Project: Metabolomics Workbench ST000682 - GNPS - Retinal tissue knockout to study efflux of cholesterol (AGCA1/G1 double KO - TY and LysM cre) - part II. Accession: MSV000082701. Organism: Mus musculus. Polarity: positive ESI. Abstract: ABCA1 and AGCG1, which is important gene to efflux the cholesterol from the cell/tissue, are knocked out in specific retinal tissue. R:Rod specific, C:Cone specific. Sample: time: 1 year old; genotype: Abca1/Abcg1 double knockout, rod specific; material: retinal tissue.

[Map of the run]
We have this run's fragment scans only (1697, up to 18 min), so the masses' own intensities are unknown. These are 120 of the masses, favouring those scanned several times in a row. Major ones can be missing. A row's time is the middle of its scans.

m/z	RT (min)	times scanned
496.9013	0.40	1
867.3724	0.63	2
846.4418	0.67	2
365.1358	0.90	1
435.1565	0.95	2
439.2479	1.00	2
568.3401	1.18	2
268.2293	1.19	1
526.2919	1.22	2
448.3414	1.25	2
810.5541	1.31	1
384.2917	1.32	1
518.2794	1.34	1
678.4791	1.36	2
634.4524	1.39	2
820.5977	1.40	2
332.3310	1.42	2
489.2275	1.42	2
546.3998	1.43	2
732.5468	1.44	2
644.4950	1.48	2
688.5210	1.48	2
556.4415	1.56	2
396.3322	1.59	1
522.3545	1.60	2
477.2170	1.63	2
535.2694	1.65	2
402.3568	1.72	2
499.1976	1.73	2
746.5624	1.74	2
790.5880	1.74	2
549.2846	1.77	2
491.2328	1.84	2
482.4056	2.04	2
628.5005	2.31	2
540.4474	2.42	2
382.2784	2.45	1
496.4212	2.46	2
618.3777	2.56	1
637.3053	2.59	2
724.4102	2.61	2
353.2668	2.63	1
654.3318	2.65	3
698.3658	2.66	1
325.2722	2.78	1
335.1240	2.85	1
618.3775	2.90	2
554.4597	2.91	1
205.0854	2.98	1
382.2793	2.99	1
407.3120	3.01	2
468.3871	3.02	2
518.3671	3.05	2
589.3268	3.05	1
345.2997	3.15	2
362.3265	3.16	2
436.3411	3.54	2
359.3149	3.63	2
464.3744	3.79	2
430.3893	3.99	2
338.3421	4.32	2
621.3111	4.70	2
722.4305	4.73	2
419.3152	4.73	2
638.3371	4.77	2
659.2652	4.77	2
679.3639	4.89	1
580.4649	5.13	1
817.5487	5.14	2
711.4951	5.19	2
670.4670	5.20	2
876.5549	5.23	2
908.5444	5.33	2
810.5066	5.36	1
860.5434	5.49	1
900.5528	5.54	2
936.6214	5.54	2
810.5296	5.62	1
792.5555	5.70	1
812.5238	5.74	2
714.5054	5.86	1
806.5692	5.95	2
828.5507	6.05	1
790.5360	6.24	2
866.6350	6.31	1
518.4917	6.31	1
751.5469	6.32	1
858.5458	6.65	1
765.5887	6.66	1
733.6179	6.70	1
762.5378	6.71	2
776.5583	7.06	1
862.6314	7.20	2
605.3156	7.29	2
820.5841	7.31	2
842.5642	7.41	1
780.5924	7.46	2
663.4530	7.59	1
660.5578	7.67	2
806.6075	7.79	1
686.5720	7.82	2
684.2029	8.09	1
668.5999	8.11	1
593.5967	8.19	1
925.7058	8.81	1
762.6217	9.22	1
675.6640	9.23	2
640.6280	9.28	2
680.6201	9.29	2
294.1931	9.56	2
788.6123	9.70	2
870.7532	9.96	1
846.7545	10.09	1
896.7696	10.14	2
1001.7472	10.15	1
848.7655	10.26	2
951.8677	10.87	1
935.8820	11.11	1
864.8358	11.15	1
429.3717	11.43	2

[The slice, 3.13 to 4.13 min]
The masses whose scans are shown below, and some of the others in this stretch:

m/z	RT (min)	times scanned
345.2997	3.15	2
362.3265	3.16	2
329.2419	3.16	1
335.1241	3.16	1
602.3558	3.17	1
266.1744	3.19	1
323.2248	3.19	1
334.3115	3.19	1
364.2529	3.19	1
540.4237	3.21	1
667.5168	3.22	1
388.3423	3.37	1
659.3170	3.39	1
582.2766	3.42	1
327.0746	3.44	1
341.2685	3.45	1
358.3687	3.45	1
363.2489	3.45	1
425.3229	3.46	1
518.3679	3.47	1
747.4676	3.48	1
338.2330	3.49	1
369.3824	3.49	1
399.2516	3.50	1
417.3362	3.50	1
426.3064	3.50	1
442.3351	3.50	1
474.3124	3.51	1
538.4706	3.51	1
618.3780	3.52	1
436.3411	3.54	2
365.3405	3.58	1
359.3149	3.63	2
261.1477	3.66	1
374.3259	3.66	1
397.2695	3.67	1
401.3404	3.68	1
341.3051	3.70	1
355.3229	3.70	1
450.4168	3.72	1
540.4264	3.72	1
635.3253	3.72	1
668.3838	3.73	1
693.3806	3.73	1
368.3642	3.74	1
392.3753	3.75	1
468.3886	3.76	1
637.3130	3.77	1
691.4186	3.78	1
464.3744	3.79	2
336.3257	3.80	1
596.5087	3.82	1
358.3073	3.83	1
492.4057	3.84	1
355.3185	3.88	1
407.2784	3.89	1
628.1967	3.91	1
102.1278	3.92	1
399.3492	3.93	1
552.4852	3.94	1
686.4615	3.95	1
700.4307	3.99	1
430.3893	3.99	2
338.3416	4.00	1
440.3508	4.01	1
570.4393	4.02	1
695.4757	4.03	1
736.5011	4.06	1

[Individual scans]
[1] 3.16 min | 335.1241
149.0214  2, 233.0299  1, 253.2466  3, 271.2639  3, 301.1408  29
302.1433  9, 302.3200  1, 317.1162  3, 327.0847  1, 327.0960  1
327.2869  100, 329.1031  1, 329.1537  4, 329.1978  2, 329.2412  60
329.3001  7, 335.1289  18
Ion formula probably C19H20NaO4+. This ion alone may not settle the call. Much of the strong signal is not assigned to this ion.

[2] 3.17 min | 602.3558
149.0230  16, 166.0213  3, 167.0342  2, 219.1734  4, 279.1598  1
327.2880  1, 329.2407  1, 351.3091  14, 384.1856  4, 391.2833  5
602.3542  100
Likely Cn1c(=O)n(Cc2cc(C(C)(C)C)c(O)c(C(C)(C)C)c2)c(=O)n(Cc2cc(C(C)(C)C)c(O)c(C(C)(C)C)c2)c1=O (C34H49N3O5, [M+Na]+). This scan alone may not settle the call.
Possible structures for C34H49N3O5 [M+Na]+ (probability): Cn1c(=O)n(Cc2cc(C(C)(C)C)c(O)c(C(C)(C)C)c2)c(=O)n(Cc2cc(C(C)(C)C)c(O)c(C(C)(C)C)c2)c1=O (70%); something else (30%)

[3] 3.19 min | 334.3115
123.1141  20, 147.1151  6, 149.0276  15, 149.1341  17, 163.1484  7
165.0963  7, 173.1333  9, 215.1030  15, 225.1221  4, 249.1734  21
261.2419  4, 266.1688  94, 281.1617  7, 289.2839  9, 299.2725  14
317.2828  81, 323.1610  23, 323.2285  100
Fragments with one fitting formula: 163.1484 C12H19+. No formula scored well. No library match.

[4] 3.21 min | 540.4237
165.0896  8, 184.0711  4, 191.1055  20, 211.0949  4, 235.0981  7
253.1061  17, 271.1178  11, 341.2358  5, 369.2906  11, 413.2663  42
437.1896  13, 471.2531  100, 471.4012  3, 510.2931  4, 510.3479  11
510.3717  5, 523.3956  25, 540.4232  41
Precursor loses NH3 to 523.3956. Ion formula probably C31H58NO6+. This ion alone may not settle the call. Much of the strong signal is not assigned to this ion.

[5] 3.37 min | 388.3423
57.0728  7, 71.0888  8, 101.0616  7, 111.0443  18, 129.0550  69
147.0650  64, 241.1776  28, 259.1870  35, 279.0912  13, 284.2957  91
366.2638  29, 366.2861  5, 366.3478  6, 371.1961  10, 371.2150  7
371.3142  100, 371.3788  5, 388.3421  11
Precursor loses NH3 to 371.3142. Ion formula probably C22H46NO4+. This ion alone may not settle the call.

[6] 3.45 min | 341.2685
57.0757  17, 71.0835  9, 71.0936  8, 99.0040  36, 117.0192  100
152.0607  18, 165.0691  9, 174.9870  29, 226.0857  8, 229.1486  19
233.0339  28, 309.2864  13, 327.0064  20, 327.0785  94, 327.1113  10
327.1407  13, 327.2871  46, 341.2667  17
C20H37O4+; most likely C20H36O4 as [M+H]+. No structure assigned. Much of the strong signal is not assigned to this ion.

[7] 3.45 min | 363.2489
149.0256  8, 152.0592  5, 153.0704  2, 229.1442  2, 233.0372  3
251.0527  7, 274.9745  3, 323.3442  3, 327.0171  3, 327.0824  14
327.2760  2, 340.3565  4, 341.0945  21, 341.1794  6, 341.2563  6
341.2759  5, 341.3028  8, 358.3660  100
Comes out with scan 6, and together they fit one molecule, C20H36O4, as [M+H]+ there and [M+Na]+ here. So this ion is probably C20H36NaO4+.

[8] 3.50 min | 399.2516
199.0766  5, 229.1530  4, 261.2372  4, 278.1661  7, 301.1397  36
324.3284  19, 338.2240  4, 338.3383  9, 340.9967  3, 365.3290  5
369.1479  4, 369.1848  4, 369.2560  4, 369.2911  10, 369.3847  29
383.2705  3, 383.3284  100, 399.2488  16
Ion formula probably C18H40O7P+. This scan alone may not settle the call. Much of the strong signal is not assigned to this ion.

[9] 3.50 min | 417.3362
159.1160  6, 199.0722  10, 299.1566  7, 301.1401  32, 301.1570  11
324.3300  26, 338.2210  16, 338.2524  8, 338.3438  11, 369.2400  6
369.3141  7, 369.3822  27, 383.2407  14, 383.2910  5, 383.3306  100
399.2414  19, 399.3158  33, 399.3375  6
Composition C27H45O3+; not identified further. Much of the strong signal is not assigned to this ion.

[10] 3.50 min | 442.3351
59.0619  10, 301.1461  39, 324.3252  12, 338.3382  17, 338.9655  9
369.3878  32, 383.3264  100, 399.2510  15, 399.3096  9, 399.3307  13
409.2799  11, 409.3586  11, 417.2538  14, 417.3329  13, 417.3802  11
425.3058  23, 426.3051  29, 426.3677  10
Precursor loses HNCO to 399.3307. No formula scored well. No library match.

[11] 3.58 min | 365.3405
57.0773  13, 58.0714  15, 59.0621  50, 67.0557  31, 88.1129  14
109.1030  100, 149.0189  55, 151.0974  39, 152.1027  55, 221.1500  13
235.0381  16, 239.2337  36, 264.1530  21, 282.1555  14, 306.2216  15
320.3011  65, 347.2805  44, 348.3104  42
Fragments with one fitting formula: 88.1129 C5H14N+. No formula scored well. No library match.

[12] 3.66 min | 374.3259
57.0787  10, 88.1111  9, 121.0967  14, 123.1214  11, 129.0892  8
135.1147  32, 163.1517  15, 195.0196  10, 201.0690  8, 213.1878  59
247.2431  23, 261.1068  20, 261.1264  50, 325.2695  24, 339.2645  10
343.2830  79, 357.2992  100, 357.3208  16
Precursor loses NH3 to 357.2992, CH5N to 343.2830. Assigned product ions: 357.2992 C21H41O4+, 343.2830 C20H39O4+, 247.2431 C18H31+, 88.1111 C5H14N+. Ion formula probably C21H44NO4+.

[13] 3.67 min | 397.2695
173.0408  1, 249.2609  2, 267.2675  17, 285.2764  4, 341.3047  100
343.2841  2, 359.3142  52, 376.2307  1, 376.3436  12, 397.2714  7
Tentatively the lipid MG 18:0 (C21H42O4, [M+K]+).

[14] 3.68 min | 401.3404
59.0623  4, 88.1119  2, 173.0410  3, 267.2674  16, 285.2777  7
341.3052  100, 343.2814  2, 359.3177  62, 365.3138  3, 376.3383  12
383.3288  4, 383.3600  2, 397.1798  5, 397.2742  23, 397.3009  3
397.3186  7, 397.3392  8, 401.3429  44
Ion formula probably C27H45O2+. Much of the strong signal is not assigned to this ion.

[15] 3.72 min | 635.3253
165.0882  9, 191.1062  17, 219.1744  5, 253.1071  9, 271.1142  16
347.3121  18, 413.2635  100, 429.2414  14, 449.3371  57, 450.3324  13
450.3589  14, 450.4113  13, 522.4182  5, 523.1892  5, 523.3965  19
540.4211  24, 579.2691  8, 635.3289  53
No formula scored well. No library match.

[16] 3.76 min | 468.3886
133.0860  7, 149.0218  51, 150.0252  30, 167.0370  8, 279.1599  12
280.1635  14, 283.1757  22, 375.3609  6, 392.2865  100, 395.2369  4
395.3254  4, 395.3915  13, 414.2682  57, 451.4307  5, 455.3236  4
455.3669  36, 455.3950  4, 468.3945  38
Ion formula probably C24H54NO7+. This spectrum alone may not be enough to confirm it. Much of the strong signal is not assigned to this ion.

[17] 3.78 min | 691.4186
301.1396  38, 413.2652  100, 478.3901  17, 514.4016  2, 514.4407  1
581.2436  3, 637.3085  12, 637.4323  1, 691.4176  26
Assigned ions: 413.2652 C24H38NaO4+, 301.1396 C16H22NaO4+. C40H60NaO8+; most likely C40H60O8 as [M+Na]+. No structure assigned.
Possible structures for C40H60O8 [M+Na]+ (probability): CCC(C)C(=O)c1c(O)c(CC=C(C)C)c(O)c(C(CCCCC(C)C)c2c(O)c(CC=C(C)C)c(O)c(C(O)C(C)CC)c2O)c1O (in silico) (19%); something else (81%)

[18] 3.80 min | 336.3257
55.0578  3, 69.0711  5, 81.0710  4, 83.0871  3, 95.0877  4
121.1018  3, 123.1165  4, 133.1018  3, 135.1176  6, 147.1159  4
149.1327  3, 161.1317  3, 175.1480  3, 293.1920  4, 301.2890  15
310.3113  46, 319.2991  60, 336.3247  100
Precursor loses NH3 to 319.2991, H2O + NH3 to 301.2890. Composition C22H42NO+; not identified further. This scan alone may not settle the call.

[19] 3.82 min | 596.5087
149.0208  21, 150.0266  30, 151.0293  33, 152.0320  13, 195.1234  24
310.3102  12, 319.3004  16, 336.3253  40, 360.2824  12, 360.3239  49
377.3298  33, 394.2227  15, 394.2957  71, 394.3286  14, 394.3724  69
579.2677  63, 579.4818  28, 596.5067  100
Precursor loses NH3 to 579.4818. No formula scored well. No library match.

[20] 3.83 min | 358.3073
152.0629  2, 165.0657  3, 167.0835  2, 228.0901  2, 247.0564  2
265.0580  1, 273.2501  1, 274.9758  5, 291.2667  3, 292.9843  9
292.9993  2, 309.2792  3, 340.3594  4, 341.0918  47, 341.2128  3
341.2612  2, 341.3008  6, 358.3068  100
Composition C22H41NNaO+; not identified further. This ion alone may not settle the call.

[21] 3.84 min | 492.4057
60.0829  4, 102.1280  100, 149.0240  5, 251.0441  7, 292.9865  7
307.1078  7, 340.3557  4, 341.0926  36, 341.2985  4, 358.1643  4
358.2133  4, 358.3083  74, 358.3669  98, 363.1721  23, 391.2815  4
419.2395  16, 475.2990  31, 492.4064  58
Ion formula probably C30H54NO4+. This scan alone may not settle the call.

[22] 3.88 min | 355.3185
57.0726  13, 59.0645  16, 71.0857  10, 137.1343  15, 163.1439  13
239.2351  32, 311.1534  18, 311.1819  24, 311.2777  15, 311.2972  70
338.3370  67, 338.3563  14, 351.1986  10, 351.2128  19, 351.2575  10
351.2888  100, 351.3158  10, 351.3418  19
Fragments with one fitting formula: 71.0857 C5H11+. No formula scored well. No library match.

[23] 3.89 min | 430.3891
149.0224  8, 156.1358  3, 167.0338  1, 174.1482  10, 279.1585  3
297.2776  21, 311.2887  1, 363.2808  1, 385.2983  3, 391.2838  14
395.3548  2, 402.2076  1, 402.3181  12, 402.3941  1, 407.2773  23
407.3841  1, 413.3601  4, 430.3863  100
Assigned product ions: 413.3601 C25H49O4+, 402.3941 C24H52NO3+, 297.2776 C19H37O2+, 174.1482 C9H20NO2+. Ion formula probably C25H52NO4+.

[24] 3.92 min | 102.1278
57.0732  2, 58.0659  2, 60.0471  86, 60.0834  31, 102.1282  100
Ion formula probably C6H16N+.

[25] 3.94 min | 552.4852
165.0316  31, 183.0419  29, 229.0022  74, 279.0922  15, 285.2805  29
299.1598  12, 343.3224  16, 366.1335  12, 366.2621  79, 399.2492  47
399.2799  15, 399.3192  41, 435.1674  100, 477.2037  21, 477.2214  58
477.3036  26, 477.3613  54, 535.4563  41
Precursor loses NH3 to 535.4563. No formula scored well. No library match.

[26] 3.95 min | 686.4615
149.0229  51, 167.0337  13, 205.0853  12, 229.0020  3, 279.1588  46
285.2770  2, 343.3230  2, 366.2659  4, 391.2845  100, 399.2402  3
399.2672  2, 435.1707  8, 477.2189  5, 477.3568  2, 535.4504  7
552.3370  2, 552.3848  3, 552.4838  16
C40H64NO8+; most likely C40H60O8 as [M+NH4]+. No structure assigned. This ion alone may not settle the call.

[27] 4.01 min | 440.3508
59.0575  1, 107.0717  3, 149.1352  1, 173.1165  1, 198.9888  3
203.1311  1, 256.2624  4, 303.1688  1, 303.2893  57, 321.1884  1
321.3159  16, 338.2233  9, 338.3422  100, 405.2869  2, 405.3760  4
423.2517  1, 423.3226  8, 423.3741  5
Candidate ion formulas, none certain: C24H46N3O4+, score 0.37. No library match.

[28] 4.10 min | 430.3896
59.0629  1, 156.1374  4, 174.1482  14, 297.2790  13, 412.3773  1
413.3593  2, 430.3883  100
Composition C25H52NO4+; not identified further.

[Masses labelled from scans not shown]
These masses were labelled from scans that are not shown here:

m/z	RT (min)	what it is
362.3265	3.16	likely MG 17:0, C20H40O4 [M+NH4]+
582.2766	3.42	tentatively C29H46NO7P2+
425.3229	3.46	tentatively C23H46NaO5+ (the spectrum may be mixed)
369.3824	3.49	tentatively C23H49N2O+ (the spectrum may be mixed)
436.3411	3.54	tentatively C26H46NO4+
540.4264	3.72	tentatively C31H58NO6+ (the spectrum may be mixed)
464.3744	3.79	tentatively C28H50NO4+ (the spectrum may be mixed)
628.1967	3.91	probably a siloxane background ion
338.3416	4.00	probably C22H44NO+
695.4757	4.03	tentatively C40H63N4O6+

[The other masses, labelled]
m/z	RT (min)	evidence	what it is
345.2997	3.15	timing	probably [M+H]+ of the molecule that gives 362.3265 (likely MG 17:0)
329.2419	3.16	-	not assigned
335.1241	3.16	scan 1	tentatively C19H20NaO4+ (the spectrum may be mixed)
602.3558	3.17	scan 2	likely Cn1c(=O)n(Cc2cc(C(C)(C)C)c(O)c(C(C)(C)C)c2)c(=O)n(Cc2cc(C(C)(C)C)c(O)c(C(C)(C)C)c2)c1=O, C34H49N3O5 [M+Na]+, usually a lab contaminant
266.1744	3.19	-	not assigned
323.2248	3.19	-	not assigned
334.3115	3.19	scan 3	not assigned
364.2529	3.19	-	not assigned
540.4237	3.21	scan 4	tentatively C31H58NO6+ (the spectrum may be mixed)
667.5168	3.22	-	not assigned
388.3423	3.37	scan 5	tentatively C22H46NO4+
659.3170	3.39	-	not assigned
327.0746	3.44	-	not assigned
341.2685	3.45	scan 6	probably C20H36O4 [M+H]+ (the spectrum may be mixed)
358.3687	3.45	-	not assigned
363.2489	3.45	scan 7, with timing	probably [M+Na]+ of the molecule that gives 341.2685 (C20H36O4)
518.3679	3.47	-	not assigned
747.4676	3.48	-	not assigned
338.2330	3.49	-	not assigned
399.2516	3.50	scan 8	tentatively C18H40O7P+ (the spectrum may be mixed)
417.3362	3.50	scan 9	probably C27H45O3+ (the spectrum may be mixed)
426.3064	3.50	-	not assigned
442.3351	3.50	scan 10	not assigned
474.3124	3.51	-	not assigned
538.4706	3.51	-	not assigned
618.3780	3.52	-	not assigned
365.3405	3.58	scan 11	not assigned
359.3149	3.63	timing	probably [M+H]+ of the molecule that gives 397.2695 (tentatively MG 18:0)
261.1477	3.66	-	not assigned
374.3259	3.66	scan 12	tentatively C21H44NO4+
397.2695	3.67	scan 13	tentatively MG 18:0, C21H42O4 [M+K]+
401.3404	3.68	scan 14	tentatively C27H45O2+ (the spectrum may be mixed)
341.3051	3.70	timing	probably [M+H-H2O]+ of the molecule that gives 397.2695 (tentatively MG 18:0)
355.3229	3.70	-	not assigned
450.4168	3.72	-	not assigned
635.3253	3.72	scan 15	not assigned
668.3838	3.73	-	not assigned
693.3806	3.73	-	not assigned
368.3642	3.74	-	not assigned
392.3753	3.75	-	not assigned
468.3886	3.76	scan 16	tentatively C24H54NO7+ (the spectrum may be mixed)
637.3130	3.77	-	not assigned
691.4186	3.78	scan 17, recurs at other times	probably C40H60O8 [M+Na]+ (perhaps background, or a peak's tail)
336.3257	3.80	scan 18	probably C22H42NO+
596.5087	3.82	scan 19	not assigned
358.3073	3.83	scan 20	probably C22H41NNaO+
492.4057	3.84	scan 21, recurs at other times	tentatively C30H54NO4+ (perhaps background, or a peak's tail)
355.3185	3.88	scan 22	not assigned
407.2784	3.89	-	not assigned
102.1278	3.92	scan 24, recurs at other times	tentatively C6H16N+ (perhaps background, or a peak's tail)
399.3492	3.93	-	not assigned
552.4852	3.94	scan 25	not assigned
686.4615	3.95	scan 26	probably C40H60O8 [M+NH4]+
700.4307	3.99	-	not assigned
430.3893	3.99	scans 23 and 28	tentatively C25H52NO4+
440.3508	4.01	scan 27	not assigned
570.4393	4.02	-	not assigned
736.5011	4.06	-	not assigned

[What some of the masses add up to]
- At 3.16 min, 2 masses probably come from one molecule, likely MG 17:0 (C20H40O4): 362.3265 [M+NH4]+ and 345.2997 [M+H]+.
- At 3.45 min, 2 masses probably come from one molecule, C20H36O4: 341.2685 [M+H]+ and 363.2489 [M+Na]+.
- At 3.67 min, 3 masses probably come from one molecule, tentatively MG 18:0 (C21H42O4): 397.2695 [M+K]+, 359.3149 [M+H]+ and 341.3051 [M+H-H2O]+.